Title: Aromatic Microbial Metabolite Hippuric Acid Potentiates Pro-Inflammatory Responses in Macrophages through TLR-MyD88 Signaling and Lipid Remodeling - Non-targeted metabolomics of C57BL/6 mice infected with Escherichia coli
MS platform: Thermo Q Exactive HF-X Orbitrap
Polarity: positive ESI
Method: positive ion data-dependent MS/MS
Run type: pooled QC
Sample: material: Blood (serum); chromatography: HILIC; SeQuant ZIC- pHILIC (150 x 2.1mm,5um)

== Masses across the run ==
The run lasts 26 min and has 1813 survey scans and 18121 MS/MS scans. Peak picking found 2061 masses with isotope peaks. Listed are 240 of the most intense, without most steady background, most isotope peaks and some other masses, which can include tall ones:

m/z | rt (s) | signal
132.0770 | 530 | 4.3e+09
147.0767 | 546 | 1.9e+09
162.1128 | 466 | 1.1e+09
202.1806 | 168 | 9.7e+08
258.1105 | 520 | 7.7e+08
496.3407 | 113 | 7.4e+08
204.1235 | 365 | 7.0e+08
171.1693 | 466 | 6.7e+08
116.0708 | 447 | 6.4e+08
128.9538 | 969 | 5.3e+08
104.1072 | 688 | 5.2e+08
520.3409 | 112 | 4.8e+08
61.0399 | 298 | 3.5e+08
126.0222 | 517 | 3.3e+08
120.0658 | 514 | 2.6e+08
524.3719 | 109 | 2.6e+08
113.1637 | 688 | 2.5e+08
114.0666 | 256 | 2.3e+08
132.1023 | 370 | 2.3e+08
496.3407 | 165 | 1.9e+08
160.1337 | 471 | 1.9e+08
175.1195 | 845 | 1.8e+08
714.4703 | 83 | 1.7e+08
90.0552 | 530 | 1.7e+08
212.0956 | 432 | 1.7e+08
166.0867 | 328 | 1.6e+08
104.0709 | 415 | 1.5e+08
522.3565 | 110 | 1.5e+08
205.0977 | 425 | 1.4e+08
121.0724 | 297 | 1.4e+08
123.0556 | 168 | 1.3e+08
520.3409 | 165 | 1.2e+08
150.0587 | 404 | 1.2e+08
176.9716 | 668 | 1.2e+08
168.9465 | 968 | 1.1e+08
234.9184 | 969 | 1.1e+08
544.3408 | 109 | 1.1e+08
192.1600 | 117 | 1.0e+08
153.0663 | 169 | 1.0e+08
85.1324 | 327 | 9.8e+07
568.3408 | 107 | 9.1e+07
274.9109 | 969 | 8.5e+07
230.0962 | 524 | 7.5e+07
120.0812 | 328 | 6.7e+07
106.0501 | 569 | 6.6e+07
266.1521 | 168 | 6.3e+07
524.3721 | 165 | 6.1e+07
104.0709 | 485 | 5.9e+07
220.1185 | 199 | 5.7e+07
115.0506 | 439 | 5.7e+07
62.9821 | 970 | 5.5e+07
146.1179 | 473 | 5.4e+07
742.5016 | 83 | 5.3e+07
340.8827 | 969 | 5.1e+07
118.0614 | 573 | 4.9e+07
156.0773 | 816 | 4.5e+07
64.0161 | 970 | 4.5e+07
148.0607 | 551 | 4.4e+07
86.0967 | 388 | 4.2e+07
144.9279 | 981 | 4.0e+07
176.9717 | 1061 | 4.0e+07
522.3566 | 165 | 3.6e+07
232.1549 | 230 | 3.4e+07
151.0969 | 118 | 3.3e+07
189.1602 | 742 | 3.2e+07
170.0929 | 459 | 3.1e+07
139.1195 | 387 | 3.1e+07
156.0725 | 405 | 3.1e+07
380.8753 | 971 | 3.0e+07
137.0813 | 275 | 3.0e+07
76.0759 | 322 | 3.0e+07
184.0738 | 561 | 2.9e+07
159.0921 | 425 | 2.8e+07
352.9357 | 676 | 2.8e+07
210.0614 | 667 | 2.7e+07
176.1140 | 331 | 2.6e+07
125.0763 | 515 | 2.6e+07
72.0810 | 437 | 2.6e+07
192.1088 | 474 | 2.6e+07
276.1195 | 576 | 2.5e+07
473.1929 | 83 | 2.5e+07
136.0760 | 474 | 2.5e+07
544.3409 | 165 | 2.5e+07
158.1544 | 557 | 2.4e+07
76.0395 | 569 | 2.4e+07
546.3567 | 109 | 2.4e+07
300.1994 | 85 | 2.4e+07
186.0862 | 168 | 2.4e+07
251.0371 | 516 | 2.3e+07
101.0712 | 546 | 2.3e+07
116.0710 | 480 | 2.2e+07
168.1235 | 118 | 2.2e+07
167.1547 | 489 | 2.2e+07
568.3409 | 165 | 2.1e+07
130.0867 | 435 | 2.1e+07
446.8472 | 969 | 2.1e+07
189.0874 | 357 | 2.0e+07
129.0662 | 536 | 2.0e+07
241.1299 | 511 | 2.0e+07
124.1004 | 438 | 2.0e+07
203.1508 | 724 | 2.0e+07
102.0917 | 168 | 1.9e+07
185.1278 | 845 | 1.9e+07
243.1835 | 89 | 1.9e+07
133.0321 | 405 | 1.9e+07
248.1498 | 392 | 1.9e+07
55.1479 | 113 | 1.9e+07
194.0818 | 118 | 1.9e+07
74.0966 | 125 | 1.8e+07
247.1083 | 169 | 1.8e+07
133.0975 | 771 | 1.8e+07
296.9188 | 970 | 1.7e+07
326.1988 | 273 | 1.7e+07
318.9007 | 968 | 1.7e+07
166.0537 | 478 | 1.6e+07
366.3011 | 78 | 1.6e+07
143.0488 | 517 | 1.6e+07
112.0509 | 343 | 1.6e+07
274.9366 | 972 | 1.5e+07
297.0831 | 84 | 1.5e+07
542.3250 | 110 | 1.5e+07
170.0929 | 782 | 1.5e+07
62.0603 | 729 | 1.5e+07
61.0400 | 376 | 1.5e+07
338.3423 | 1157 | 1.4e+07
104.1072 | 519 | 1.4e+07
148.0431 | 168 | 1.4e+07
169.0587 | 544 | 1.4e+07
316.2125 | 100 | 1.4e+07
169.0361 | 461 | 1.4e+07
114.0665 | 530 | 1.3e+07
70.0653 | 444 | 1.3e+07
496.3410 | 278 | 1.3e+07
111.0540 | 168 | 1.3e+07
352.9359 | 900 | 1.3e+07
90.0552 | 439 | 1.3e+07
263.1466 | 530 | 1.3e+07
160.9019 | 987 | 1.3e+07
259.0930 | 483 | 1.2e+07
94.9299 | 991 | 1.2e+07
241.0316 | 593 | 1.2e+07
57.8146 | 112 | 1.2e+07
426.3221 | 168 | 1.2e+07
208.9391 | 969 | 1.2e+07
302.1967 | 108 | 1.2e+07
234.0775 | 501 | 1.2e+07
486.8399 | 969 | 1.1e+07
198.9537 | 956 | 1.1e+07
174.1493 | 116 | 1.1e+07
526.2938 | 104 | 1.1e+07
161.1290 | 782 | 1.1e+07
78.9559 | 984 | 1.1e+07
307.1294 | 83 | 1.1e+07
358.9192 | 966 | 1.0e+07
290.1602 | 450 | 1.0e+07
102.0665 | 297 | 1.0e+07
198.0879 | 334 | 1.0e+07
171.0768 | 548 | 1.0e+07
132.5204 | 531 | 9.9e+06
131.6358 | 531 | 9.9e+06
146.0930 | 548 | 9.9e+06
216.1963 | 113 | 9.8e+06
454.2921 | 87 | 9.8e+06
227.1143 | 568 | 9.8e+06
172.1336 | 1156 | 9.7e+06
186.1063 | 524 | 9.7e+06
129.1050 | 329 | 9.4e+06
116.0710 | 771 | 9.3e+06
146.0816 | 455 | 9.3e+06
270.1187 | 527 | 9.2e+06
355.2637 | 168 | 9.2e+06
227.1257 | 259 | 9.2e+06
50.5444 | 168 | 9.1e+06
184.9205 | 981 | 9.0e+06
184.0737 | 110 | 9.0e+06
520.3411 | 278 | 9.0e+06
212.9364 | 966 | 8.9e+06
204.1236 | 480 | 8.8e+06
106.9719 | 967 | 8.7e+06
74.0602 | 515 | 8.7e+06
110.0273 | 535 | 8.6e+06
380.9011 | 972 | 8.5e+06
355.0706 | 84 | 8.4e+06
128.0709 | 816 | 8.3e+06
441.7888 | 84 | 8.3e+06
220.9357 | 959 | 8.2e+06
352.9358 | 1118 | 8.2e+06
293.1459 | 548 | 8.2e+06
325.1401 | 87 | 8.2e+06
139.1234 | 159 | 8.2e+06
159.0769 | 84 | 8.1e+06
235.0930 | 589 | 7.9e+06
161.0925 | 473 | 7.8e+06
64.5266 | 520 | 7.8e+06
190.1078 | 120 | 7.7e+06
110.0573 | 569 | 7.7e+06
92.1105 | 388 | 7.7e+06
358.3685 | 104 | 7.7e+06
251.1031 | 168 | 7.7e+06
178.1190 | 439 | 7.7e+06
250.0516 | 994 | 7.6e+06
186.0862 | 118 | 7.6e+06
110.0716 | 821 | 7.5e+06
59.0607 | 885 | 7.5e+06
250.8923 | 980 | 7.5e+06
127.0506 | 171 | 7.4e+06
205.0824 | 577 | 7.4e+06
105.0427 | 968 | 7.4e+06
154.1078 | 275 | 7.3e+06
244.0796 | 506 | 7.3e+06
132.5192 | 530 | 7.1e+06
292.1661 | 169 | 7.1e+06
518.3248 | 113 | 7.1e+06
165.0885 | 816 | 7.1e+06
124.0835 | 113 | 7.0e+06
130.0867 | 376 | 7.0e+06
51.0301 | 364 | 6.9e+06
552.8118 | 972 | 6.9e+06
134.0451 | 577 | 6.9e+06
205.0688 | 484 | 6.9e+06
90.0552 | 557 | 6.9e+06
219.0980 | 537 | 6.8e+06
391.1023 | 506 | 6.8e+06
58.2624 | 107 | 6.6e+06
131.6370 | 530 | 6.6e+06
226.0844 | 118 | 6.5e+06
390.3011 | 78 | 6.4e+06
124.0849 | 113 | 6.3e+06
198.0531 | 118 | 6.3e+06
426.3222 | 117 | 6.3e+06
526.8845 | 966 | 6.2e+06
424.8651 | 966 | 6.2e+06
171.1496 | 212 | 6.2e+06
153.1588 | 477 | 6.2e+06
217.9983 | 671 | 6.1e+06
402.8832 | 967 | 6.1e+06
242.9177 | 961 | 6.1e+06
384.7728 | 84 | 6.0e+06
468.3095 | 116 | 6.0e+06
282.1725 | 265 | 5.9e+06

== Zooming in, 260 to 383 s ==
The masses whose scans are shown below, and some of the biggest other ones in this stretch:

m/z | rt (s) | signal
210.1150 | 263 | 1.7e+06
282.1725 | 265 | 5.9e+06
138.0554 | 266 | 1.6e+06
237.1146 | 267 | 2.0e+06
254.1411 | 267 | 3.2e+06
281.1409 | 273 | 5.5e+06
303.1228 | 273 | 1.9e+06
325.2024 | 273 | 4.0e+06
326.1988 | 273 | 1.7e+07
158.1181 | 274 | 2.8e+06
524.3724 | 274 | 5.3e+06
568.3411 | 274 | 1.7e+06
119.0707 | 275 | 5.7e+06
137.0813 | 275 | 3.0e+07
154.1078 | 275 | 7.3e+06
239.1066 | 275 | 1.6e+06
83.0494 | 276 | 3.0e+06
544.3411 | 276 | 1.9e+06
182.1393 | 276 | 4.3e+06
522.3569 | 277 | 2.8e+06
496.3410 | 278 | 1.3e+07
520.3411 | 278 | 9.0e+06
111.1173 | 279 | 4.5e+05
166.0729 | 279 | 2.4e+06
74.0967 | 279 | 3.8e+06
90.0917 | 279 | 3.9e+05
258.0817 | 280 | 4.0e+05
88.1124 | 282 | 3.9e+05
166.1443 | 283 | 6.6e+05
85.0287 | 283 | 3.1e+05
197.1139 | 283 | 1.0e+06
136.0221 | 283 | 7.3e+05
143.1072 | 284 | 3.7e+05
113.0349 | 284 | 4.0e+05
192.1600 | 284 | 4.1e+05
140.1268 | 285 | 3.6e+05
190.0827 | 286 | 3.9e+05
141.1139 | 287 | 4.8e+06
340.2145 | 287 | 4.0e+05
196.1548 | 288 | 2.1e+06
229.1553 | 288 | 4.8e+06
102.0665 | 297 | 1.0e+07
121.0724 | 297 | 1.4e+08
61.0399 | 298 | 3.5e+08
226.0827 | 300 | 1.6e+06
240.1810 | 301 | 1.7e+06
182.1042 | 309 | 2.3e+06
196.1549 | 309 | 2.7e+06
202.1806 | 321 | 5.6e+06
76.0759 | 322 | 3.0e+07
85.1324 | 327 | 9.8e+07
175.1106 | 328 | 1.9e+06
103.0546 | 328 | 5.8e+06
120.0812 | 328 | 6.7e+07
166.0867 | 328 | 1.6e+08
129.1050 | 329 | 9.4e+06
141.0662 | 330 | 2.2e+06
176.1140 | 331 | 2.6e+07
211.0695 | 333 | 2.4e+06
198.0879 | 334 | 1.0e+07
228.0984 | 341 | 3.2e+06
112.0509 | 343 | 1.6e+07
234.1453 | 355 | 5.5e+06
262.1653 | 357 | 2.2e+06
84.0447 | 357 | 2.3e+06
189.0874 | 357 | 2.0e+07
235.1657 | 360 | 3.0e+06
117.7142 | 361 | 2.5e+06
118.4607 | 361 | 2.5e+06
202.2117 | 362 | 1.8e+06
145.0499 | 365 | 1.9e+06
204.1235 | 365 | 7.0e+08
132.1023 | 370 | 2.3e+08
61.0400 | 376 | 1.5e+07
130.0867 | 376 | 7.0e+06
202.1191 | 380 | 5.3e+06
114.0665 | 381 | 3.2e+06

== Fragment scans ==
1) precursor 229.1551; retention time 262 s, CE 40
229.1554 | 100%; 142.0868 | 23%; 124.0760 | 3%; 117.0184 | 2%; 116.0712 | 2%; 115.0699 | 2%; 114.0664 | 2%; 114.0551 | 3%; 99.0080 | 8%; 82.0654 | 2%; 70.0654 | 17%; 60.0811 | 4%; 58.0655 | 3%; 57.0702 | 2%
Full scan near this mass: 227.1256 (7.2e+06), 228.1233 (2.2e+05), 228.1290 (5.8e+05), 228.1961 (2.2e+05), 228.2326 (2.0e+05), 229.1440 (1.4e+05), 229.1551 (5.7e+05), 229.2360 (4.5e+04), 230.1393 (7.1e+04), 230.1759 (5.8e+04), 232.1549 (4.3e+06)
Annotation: [M]+ of C11H21N2O3; best candidate, uncertain: Tmap, CC(C(=O)N1CCCC1C(=O)[O-])[N+](C)(C)C. (p = 0.67). Likely class: Carboxylic acids and derivatives.
Chance of each structure for C11H20N2O3 [M]+: Tmap, CC(C(=O)N1CCCC1C(=O)[O-])[N+](C)(C)C, p=0.67; something else, p=0.33
Peak formulas, by exact mass: 57.0702 = C4H9+; 58.0655 = C3H8N+; 60.0811 = C3H10N+; 70.0654 = C4H8N+; 82.0654 = C5H8N+; 99.0080 = C4H3O3+; 114.0551 = C5H8NO2+; 116.0712 = C5H10NO2+; 124.0760 = C7H10NO+; 142.0868 = C7H12NO2+; 229.1554 = C11H21N2O3+ (precursor)

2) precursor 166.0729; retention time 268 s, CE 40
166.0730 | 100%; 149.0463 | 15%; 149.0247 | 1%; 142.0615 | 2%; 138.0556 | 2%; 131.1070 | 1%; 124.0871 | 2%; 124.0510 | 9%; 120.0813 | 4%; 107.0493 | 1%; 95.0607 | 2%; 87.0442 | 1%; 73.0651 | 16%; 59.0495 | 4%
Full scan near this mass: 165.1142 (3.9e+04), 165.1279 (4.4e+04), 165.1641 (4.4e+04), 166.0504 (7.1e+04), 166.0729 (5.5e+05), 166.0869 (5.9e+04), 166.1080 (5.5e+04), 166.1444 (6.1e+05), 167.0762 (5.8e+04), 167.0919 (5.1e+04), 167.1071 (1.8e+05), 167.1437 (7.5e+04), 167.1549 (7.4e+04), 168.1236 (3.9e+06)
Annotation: C6H8N5O+; most likely C6H7N5O as [M+H]+. No structure assigned. The spectrum may be mixed.

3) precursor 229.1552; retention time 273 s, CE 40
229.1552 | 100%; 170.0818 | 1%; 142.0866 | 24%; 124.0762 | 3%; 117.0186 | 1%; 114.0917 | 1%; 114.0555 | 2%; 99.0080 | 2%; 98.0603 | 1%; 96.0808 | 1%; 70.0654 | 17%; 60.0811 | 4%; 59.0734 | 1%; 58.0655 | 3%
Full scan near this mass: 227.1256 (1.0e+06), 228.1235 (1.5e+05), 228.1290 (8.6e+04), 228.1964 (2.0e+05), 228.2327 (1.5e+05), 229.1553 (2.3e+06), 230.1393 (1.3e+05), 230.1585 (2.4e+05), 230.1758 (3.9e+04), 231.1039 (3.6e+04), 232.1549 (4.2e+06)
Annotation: Likely Tmap, CC(C(=O)N1CCCC1C(=O)[O-])[N+](C)(C)C (C11H21N2O3, [M]+). (p = 0.70). Likely class: Carboxylic acids and derivatives.
Chance of each structure for C11H20N2O3 [M]+: Tmap, CC(C(=O)N1CCCC1C(=O)[O-])[N+](C)(C)C, p=0.70; something else, p=0.30
Peak formulas, by exact mass: 58.0655 = C3H8N+; 60.0811 = C3H10N+ protonated trimethylamine; 70.0654 = C4H8N+ pyrrolinium (proline/pyrrolidine immonium); 99.0080 = C4H3O3+; 114.0555 = C5H8NO2+; 114.0917 = C6H12NO+; 124.0762 = C7H10NO+; 142.0866 = C7H12NO2+; 170.0818 = C8H12NO3+; 229.1552 = C11H21N2O3+ (precursor)

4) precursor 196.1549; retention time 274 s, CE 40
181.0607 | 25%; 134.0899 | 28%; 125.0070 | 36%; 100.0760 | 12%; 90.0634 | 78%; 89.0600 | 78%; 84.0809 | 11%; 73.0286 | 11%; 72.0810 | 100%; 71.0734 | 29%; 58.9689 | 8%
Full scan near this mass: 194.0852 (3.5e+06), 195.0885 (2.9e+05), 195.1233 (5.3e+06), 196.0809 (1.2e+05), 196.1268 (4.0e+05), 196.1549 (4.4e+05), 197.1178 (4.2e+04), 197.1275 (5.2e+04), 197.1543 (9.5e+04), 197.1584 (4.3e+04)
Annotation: Best ion formula, uncertain: C8H22NO4+. This spectrum alone may not be enough to confirm it. (p = 0.80) The spectrum may be mixed.
Peak formulas, by exact mass: 73.0286 = C3H5O2+; 89.0600 = C4H9O2+

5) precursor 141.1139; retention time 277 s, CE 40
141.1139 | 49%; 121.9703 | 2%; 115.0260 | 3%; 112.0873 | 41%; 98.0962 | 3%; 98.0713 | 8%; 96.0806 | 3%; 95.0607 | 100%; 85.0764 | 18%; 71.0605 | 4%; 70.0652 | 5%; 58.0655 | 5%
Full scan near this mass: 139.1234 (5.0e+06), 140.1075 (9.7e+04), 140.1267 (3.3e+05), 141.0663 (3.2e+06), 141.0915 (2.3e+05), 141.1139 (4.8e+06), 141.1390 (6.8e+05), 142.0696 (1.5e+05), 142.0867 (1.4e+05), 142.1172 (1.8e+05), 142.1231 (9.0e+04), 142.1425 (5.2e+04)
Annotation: [M+H]+ of C6H12N4; best candidate, uncertain: Methenamine, C1N2CN3CN1CN(C2)C3. (p = 0.64). Likely class: Diazinanes.
Chance of each structure for C6H12N4 [M+H]+: Methenamine, C1N2CN3CN1CN(C2)C3, p=0.64; 1,3,5,7-tetrazatricyclo[5.1.1.13,5]decane, C1N2CN1CN1CN(C1)C2, p=0.11; 1,2,3,4,5,6,7,8-octahydropyrazino[2,3-b]pyrazine, C1CNC2=C(N1)NCCN2, p=0.05; 1,3,5-triazatricyclo[3.3.1.03,7]nonan-7-amine, NC12CN3CN(CN1C3)C2, p=0.05; something else, p=0.15
Peak formulas, by exact mass: 58.0655 = C3H8N+; 70.0652 = C4H8N+; 71.0605 = C3H7N2+; 85.0764 = C4H9N2+; 95.0607 = C5H7N2+; 98.0713 = C4H8N3+; 112.0873 = C5H10N3+; 141.1139 = C6H13N4+ (precursor)

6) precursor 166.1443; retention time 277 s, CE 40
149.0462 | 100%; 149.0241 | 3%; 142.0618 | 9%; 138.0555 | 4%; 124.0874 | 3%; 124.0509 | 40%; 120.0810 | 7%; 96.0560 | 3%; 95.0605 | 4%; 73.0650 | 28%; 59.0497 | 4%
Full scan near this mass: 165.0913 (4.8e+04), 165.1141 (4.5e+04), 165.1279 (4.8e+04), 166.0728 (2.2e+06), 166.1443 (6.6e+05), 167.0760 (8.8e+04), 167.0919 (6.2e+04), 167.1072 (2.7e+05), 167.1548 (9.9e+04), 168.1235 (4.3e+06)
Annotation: Best ion formula, uncertain: C7H20NO3+. This spectrum alone may not be enough to confirm it. The spectrum may be mixed.

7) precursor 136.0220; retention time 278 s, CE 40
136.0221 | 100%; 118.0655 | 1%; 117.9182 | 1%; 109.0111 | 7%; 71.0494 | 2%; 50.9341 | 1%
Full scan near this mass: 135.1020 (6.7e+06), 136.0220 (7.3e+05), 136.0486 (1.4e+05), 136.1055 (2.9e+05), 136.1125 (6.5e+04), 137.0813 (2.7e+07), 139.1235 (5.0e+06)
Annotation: Mass differences fit HCN to 109.0111.

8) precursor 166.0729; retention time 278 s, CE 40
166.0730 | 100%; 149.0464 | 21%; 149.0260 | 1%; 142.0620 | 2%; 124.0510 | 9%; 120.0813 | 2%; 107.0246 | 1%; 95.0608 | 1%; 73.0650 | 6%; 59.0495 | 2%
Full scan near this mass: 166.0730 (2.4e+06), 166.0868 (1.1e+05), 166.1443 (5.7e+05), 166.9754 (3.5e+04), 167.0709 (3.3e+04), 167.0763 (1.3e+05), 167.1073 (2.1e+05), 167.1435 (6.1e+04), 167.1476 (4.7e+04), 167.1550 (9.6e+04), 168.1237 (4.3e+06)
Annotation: [M+H]+ of C6H7N5O; best candidate, uncertain: 7-MeG, Cn1cnc2nc(N)nc(O)c21. (p = 0.62). Likely class: Imidazopyrimidines.
Chance of each structure for C6H7N5O [M+H]+: 7-MeG, Cn1cnc2nc(N)nc(O)c21, p=0.62; 9-Methylguanine, Cn1cnc2c(O)nc(N)nc21, p=0.06; something else, p=0.32
Peak formulas, by exact mass: 124.0510 = C5H6N3O+; 149.0464 = C6H5N4O+; 166.0730 = C6H8N5O+ (precursor)

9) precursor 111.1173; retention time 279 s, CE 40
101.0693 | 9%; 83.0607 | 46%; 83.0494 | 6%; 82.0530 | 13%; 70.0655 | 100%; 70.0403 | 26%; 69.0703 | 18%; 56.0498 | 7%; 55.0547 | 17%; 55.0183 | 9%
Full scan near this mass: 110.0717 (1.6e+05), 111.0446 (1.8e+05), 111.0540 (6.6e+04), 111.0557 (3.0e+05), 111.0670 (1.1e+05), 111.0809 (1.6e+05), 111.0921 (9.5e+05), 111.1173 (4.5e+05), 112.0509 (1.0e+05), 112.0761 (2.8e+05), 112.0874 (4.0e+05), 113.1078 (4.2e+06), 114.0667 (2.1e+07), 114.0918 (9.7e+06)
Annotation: By mass alone: 69.0703 C5H9+, 55.0547 C4H7+. The spectrum may be mixed.

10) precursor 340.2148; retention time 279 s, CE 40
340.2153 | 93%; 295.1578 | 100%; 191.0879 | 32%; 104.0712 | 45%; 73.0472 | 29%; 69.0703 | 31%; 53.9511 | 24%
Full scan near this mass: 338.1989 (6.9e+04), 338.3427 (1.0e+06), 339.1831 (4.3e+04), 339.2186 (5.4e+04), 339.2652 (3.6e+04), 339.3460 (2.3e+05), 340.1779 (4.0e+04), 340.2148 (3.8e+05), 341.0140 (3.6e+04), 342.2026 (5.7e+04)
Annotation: Mass differences fit C2H7N to 295.1578. By mass alone: 104.0712 C4H10NO2+, 69.0703 C5H9+.

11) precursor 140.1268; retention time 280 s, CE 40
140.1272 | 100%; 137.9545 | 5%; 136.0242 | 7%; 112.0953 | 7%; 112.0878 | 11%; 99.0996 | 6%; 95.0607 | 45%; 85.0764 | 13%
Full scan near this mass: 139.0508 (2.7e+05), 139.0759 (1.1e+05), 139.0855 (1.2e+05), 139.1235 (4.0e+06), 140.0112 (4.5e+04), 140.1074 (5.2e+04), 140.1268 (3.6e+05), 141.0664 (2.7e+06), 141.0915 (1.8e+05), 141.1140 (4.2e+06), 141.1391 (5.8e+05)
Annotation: C8H15N2+; most likely C8H14N2 as [M+H]+. No structure assigned. What was isolated is the M+1 isotope of that ion. (p = 0.71)

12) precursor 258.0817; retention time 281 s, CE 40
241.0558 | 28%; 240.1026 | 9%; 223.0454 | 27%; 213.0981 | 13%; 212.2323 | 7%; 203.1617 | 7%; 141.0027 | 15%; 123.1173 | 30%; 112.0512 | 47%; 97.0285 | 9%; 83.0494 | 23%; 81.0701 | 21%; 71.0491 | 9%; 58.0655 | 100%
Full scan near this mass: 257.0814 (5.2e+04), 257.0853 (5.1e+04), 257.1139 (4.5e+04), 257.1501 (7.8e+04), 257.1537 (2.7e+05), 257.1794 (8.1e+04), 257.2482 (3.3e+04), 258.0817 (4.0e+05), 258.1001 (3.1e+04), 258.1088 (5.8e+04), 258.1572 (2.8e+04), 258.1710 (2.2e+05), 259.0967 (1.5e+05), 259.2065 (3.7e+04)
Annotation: Mass differences fit NH3 to 241.0558, H2O + NH3 to 223.0454. By mass alone: 123.1173 C9H15+, 58.0655 C3H8N+.

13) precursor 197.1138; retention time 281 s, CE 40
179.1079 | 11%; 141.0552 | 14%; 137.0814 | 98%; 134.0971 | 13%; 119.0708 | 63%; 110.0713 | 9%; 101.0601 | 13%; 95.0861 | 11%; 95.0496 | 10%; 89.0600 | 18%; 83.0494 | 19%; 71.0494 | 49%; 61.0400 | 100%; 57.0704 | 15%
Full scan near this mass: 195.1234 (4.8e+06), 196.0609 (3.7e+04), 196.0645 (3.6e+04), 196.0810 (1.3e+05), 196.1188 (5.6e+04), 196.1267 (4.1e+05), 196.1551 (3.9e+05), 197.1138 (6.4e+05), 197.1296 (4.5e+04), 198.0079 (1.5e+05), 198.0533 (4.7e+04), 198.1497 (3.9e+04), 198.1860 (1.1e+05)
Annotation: Best ion formula, uncertain: C6H17N2O5+. (p = 0.74).
Peak formulas, by exact mass: 57.0704 = C4H9+; 71.0494 = C4H7O+; 83.0494 = C5H7O+; 89.0600 = C4H9O2+; 101.0601 = C5H9O2+; 119.0708 = C5H11O3+; 137.0814 = C5H13O4+

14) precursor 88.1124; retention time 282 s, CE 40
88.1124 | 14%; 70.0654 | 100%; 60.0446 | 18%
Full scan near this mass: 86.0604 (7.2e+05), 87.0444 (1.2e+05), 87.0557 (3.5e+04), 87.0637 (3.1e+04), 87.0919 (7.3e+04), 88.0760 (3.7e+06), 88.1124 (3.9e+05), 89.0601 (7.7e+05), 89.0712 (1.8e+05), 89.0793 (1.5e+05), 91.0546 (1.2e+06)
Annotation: Best ion formula, uncertain: C5H14N+. The spectrum may be mixed.

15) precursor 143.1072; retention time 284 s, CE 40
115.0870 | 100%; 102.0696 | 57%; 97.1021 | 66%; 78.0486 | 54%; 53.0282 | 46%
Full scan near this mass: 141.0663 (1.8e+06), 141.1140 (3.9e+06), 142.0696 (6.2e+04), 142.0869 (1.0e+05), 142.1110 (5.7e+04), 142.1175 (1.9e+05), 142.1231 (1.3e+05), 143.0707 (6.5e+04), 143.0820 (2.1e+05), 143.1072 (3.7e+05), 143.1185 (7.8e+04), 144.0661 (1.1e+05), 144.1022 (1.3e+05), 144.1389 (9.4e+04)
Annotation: C8H15O2+; most likely C8H14O2 as [M+H]+. No structure assigned.

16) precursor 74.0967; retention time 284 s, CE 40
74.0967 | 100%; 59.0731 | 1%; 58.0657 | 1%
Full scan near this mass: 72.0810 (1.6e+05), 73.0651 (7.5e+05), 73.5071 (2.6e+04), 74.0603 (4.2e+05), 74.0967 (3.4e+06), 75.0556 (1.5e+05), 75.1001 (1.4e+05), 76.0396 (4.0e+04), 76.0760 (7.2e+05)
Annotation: The ion is C4H12N+. (p = 1.00). Likely class: Organonitrogen compounds.
Peak formulas, by exact mass: 58.0657 = C3H8N+; 74.0967 = C4H12N+ (precursor)

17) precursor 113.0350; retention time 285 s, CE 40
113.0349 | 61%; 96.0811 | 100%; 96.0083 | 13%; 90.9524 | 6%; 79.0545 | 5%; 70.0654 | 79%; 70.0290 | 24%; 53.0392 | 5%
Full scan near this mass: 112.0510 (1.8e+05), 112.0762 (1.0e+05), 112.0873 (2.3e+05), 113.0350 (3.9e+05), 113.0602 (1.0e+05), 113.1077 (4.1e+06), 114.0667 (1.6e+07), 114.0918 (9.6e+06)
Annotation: The ion is C4H5N2O2+. Some main peaks are unassigned, so the spectrum may be mixed. The spectrum may be mixed.

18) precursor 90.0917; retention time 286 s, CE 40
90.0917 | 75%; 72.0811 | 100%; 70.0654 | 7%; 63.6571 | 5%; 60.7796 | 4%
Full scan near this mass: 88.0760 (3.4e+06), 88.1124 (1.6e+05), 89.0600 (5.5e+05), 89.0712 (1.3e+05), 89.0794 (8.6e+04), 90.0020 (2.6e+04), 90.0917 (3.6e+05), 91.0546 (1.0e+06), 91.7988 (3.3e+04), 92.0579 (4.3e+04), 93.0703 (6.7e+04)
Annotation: Tentatively Dimethylethanolamine, CN(C)CCO or a related isomer (C4H11NO, [M+H]+). (p = 0.52). Likely class: Organonitrogen compounds.
Chance of each structure for C4H11NO [M+H]+: Dimethylethanolamine, CN(C)CCO, p=0.45; something else, p=0.55
Peak formulas, by exact mass: 72.0811 = C4H10N+; 90.0917 = C4H12NO+ (precursor)

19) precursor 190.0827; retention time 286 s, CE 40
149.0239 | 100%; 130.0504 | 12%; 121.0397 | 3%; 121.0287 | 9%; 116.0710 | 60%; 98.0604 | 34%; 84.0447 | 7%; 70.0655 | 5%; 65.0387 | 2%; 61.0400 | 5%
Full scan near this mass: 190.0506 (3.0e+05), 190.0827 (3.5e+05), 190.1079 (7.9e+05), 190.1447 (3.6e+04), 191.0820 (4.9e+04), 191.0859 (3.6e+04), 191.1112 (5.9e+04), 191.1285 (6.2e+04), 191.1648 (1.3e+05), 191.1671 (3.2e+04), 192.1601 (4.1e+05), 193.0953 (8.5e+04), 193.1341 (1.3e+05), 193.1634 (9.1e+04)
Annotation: Best ion formula, uncertain: C6H12N3O4+. (p = 0.51) The spectrum may be mixed.
Peak formulas, by exact mass: 70.0655 = C4H8N+; 84.0447 = C4H6NO+; 98.0604 = C5H8NO+; 116.0710 = C5H10NO2+; 130.0504 = C5H8NO3+

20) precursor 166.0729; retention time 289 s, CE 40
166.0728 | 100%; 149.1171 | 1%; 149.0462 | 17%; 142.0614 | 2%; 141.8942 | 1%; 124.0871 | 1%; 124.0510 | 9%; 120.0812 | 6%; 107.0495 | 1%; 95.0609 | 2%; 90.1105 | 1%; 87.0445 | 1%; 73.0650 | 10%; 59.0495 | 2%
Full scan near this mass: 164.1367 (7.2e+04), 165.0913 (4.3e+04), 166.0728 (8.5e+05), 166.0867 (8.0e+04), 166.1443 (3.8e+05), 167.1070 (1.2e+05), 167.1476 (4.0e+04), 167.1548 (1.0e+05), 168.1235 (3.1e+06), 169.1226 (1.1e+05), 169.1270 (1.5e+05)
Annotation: C6H8N5O+; most likely C6H7N5O as [M+H]+. No structure assigned. (p = 0.99).
Chance of each structure for C6H7N5O [M+H]+: 7-MeG, Cn1cnc2nc(N)nc(O)c21, p=0.17; 9-Methylguanine, Cn1cnc2c(O)nc(N)nc21, p=0.05; something else, p=0.78
Peak formulas, by exact mass: 95.0609 = C5H7N2+; 124.0510 = C5H6N3O+; 149.0462 = C6H5N4O+; 166.0728 = C6H8N5O+ (precursor)

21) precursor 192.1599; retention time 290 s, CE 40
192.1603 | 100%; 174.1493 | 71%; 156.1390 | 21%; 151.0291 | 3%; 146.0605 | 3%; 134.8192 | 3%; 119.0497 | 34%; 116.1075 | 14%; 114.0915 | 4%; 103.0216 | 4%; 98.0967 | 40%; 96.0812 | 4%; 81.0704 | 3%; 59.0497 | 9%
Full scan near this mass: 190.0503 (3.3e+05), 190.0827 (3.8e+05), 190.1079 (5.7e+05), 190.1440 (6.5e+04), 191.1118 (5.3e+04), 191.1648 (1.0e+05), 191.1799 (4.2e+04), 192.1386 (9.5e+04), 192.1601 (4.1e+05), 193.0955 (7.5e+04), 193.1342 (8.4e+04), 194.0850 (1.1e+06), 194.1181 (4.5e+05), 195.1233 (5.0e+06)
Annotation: C9H22NO3+; most likely C9H21NO3 as [M+H]+. No structure assigned. (p = 1.00).
Chance of each structure for C9H21NO3 [M+H]+: Triisopropanolamine, CC(O)CN(CC(C)O)CC(C)O, p=0.29; something else, p=0.71
Peak formulas, by exact mass: 59.0497 = C3H7O+; 81.0704 = C6H9+; 96.0812 = C6H10N+; 98.0967 = C6H12N+; 114.0915 = C6H12NO+; 116.1075 = C6H14NO+; 156.1390 = C9H18NO+; 174.1493 = C9H20NO2+; 192.1603 = C9H22NO3+ (precursor)

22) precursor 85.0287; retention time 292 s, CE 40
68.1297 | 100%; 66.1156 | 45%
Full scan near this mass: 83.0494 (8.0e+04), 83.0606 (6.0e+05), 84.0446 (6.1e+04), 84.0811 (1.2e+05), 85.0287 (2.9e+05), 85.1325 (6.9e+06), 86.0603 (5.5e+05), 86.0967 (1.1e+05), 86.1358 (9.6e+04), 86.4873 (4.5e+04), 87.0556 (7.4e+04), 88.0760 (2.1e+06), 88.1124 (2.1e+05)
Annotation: The ion is C4H5O2+. May be an in-source fragment. Some main peaks are unassigned, so the spectrum may be mixed. The spectrum may be mixed.

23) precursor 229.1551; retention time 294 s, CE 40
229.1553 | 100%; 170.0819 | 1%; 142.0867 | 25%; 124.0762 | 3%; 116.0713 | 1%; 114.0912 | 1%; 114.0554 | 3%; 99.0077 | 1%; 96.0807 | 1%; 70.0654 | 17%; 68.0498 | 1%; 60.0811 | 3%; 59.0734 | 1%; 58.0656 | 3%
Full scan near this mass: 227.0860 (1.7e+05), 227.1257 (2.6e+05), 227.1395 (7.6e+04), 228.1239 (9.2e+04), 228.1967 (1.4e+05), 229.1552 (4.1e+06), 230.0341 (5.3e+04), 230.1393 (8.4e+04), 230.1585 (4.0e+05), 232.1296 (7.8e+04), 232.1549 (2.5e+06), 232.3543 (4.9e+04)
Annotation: Likely Tmap, CC(C(=O)N1CCCC1C(=O)[O-])[N+](C)(C)C (C11H21N2O3, [M]+). (p = 0.70). Likely class: Carboxylic acids and derivatives.
Chance of each structure for C11H20N2O3 [M]+: Tmap, CC(C(=O)N1CCCC1C(=O)[O-])[N+](C)(C)C, p=0.70; something else, p=0.30
Peak formulas, by exact mass: 58.0656 = C3H8N+; 60.0811 = C3H10N+ protonated trimethylamine; 70.0654 = C4H8N+ pyrrolinium (proline/pyrrolidine immonium); 99.0077 = C4H3O3+; 114.0554 = C5H8NO2+; 124.0762 = C7H10NO+; 142.0867 = C7H12NO2+; 170.0819 = C8H12NO3+; 229.1553 = C11H21N2O3+ (precursor)

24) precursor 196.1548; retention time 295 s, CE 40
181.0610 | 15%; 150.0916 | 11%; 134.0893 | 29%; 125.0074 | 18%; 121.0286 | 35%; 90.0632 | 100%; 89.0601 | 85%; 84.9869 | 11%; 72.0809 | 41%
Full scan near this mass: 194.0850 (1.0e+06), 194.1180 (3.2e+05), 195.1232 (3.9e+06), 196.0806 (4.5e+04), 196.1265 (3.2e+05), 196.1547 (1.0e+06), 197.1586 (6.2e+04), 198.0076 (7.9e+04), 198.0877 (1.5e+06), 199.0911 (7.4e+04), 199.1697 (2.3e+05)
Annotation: No annotation.

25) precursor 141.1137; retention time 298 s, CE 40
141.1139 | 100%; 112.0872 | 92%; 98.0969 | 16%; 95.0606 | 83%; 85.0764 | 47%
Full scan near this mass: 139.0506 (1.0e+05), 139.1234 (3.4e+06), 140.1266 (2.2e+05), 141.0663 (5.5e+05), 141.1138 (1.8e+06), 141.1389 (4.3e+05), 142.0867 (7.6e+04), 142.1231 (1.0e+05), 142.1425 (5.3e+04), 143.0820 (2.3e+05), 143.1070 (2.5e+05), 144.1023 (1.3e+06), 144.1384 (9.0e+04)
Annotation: [M+H]+ of C6H12N4; best candidate, uncertain: Methenamine, C1N2CN3CN1CN(C2)C3. (p = 0.64). Likely class: Diazinanes.
Chance of each structure for C6H12N4 [M+H]+: Methenamine, C1N2CN3CN1CN(C2)C3, p=0.64; 1,3,5,7-tetrazatricyclo[5.1.1.13,5]decane, C1N2CN1CN1CN(C1)C2, p=0.11; 1,2,3,4,5,6,7,8-octahydropyrazino[2,3-b]pyrazine, C1CNC2=C(N1)NCCN2, p=0.05; 1,3,5-triazatricyclo[3.3.1.03,7]nonan-7-amine, NC12CN3CN(CN1C3)C2, p=0.05; something else, p=0.15
Peak formulas, by exact mass: 85.0764 = C4H9N2+; 95.0606 = C5H7N2+; 112.0872 = C5H10N3+; 141.1139 = C6H13N4+ (precursor)

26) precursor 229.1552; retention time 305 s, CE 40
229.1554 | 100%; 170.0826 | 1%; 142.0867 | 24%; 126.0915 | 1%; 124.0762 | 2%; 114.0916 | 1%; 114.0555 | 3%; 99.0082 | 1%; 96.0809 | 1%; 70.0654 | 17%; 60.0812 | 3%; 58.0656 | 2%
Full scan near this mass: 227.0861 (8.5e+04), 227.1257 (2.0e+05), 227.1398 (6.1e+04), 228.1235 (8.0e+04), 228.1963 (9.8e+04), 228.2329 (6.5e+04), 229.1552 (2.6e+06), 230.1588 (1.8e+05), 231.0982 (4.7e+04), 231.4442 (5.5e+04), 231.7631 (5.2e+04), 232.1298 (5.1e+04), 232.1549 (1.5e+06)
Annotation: Likely Tmap, CC(C(=O)N1CCCC1C(=O)[O-])[N+](C)(C)C (C11H21N2O3, [M]+). (p = 0.70). Likely class: Carboxylic acids and derivatives.
Chance of each structure for C11H20N2O3 [M]+: Tmap, CC(C(=O)N1CCCC1C(=O)[O-])[N+](C)(C)C, p=0.70; something else, p=0.30
Peak formulas, by exact mass: 58.0656 = C3H8N+; 60.0812 = C3H10N+ protonated trimethylamine; 70.0654 = C4H8N+ pyrrolinium (proline/pyrrolidine immonium); 99.0082 = C4H3O3+; 114.0555 = C5H8NO2+; 124.0762 = C7H10NO+; 142.0867 = C7H12NO2+; 229.1554 = C11H21N2O3+ (precursor)

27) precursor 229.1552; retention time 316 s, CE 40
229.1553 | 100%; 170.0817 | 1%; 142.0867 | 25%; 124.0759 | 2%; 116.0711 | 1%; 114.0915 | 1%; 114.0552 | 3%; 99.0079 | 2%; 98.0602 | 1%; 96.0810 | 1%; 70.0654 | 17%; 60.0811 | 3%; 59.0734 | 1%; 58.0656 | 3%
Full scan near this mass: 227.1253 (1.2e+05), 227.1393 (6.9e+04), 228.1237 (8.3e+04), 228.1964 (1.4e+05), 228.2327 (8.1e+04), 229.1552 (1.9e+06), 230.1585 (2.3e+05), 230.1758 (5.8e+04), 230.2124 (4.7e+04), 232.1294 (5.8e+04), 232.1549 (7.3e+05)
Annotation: [M]+ of C11H21N2O3; best candidate, uncertain: Tmap, CC(C(=O)N1CCCC1C(=O)[O-])[N+](C)(C)C. (p = 0.70). Likely class: Carboxylic acids and derivatives.
Chance of each structure for C11H20N2O3 [M]+: Tmap, CC(C(=O)N1CCCC1C(=O)[O-])[N+](C)(C)C, p=0.70; something else, p=0.30
Peak formulas, by exact mass: 58.0656 = C3H8N+; 60.0811 = C3H10N+; 70.0654 = C4H8N+; 99.0079 = C4H3O3+; 114.0552 = C5H8NO2+; 114.0915 = C6H12NO+; 124.0759 = C7H10NO+; 142.0867 = C7H12NO2+; 170.0817 = C8H12NO3+; 229.1553 = C11H21N2O3+ (precursor)

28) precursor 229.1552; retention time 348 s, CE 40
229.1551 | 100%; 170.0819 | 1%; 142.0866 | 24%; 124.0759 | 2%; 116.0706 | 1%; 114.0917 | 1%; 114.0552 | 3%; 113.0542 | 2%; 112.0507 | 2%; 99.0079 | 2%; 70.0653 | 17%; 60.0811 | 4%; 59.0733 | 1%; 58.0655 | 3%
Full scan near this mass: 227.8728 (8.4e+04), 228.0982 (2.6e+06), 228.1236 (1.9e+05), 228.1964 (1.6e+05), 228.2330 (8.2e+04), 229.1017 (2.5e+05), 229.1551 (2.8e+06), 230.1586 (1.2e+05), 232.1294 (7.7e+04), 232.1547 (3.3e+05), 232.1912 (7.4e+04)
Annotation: [M]+ of C11H21N2O3; best candidate, uncertain: Tmap, CC(C(=O)N1CCCC1C(=O)[O-])[N+](C)(C)C. (p = 0.70). Likely class: Carboxylic acids and derivatives.
Chance of each structure for C11H20N2O3 [M]+: Tmap, CC(C(=O)N1CCCC1C(=O)[O-])[N+](C)(C)C, p=0.70; something else, p=0.30
Peak formulas, by exact mass: 58.0655 = C3H8N+; 60.0811 = C3H10N+; 70.0653 = C4H8N+; 99.0079 = C4H3O3+; 114.0552 = C5H8NO2+; 114.0917 = C6H12NO+; 124.0759 = C7H10NO+; 142.0866 = C7H12NO2+; 170.0819 = C8H12NO3+; 229.1551 = C11H21N2O3+ (precursor)

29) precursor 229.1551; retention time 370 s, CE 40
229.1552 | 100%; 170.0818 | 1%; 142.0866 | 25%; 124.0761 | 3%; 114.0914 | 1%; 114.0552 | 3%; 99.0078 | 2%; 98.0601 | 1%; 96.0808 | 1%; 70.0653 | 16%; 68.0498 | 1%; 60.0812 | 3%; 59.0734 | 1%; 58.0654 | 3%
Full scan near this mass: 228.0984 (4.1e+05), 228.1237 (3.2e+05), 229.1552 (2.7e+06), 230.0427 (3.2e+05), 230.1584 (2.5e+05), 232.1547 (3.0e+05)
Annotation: [M]+ of C11H21N2O3; best candidate, uncertain: Tmap, CC(C(=O)N1CCCC1C(=O)[O-])[N+](C)(C)C. (p = 0.70).
Chance of each structure for C11H20N2O3 [M]+: Tmap, CC(C(=O)N1CCCC1C(=O)[O-])[N+](C)(C)C, p=0.70; something else, p=0.30
Peak formulas, by exact mass: 58.0654 = C3H8N+; 60.0812 = C3H10N+; 70.0653 = C4H8N+; 99.0078 = C4H3O3+; 114.0552 = C5H8NO2+; 114.0914 = C6H12NO+; 124.0761 = C7H10NO+; 142.0866 = C7H12NO2+; 170.0818 = C8H12NO3+; 229.1552 = C11H21N2O3+ (precursor)

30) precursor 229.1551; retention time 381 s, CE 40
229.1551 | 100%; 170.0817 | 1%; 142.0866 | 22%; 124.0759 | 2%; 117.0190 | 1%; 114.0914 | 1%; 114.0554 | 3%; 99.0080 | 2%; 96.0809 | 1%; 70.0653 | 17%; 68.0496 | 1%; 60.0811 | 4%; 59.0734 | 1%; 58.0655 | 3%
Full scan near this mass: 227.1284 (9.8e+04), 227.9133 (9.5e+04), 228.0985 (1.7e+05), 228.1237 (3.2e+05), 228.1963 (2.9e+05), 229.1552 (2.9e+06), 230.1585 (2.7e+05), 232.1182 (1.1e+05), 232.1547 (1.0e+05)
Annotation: [M]+ of C11H21N2O3; best candidate, uncertain: Tmap, CC(C(=O)N1CCCC1C(=O)[O-])[N+](C)(C)C. (p = 0.70). Likely class: Carboxylic acids and derivatives.
Chance of each structure for C11H20N2O3 [M]+: Tmap, CC(C(=O)N1CCCC1C(=O)[O-])[N+](C)(C)C, p=0.70; something else, p=0.30
Peak formulas, by exact mass: 58.0655 = C3H8N+; 60.0811 = C3H10N+; 70.0653 = C4H8N+; 99.0080 = C4H3O3+; 114.0554 = C5H8NO2+; 114.0914 = C6H12NO+; 124.0759 = C7H10NO+; 142.0866 = C7H12NO2+; 170.0817 = C8H12NO3+; 229.1551 = C11H21N2O3+ (precursor)

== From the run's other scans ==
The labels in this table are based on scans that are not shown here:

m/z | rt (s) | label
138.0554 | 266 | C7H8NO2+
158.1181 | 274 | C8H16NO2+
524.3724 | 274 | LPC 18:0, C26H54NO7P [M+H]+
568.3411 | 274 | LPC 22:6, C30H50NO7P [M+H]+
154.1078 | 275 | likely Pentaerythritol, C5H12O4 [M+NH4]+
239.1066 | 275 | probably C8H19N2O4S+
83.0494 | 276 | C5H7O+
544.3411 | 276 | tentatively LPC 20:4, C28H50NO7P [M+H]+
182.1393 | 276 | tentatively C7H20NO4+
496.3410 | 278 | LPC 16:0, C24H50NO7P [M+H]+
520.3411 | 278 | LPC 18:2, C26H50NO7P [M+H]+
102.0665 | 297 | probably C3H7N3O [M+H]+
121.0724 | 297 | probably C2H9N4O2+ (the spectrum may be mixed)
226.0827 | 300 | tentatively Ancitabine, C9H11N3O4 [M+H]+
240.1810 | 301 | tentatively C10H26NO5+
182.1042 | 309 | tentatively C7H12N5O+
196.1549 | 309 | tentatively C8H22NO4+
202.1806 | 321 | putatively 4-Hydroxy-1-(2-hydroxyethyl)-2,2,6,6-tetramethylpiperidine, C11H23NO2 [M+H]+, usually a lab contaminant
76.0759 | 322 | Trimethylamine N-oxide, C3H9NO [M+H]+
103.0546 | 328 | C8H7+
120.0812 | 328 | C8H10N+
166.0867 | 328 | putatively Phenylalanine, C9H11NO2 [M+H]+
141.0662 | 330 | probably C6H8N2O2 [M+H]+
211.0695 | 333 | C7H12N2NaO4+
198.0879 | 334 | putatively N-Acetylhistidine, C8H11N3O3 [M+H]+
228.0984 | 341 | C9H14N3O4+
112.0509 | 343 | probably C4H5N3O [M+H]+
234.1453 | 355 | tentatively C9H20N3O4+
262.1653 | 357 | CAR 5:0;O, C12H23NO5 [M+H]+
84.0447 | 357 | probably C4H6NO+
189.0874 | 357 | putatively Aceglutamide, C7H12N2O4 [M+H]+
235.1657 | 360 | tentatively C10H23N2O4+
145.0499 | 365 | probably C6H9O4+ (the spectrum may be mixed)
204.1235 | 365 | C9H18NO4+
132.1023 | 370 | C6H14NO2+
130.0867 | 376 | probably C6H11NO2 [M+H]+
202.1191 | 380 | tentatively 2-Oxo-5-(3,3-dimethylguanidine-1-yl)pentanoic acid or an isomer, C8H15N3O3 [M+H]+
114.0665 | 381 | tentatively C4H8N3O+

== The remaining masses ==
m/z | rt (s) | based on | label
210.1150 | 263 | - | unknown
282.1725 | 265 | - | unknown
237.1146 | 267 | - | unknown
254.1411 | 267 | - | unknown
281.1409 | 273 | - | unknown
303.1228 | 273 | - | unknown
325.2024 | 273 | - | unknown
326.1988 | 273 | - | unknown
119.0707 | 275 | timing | probably [M+H-H2O]+ of the molecule that gives 154.1078 (likely Pentaerythritol)
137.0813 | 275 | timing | probably [M+H]+ of the molecule that gives 154.1078 (likely Pentaerythritol)
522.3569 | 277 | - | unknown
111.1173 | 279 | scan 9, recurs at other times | unknown (perhaps background, or a peak's tail)
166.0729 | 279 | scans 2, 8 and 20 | tentatively 7-MeG, C6H7N5O [M+H]+
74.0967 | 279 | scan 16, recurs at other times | C4H12N+ (perhaps background, or a peak's tail)
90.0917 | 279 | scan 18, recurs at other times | tentatively Dimethylethanolamine or an isomer, C4H11NO [M+H]+ (perhaps background, or a peak's tail)
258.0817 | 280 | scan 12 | unknown
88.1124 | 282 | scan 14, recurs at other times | tentatively C5H14N+ (the spectrum may be mixed) (perhaps background, or a peak's tail)
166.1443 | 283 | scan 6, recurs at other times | tentatively C7H20NO3+ (the spectrum may be mixed) (perhaps background, or a peak's tail)
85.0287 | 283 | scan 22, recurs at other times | probably C4H5O2+ (the spectrum may be mixed) (perhaps background, or a peak's tail)
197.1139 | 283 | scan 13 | tentatively C6H17N2O5+
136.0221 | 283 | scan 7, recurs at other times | unknown (perhaps background, or a peak's tail)
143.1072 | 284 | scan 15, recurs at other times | probably C8H14O2 [M+H]+ (perhaps background, or a peak's tail)
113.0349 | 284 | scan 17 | probably C4H5N2O2+ (the spectrum may be mixed)
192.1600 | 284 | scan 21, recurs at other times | probably C9H21NO3 [M+H]+ (perhaps background, or a peak's tail)
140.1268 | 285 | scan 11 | perhaps an isotope peak of C8H15N2+
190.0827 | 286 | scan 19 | tentatively C6H12N3O4+ (the spectrum may be mixed)
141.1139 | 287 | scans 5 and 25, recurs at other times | tentatively Methenamine, C6H12N4 [M+H]+, usually a lab contaminant (perhaps background, or a peak's tail)
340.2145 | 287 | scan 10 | unknown
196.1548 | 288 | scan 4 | tentatively C8H22NO4+ (the spectrum may be mixed)
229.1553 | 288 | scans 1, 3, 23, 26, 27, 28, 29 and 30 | likely Tmap, C11H21N2O3 [M]+
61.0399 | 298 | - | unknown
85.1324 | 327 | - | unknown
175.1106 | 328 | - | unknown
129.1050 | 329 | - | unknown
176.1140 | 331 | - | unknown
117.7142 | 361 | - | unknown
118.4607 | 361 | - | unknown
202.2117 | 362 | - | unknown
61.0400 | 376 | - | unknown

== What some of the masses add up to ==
- At 275 s, 3 masses probably come from one molecule, likely Pentaerythritol (C5H12O4): 154.1078 [M+NH4]+, 137.0813 [M+H]+ and 119.0707 [M+H-H2O]+.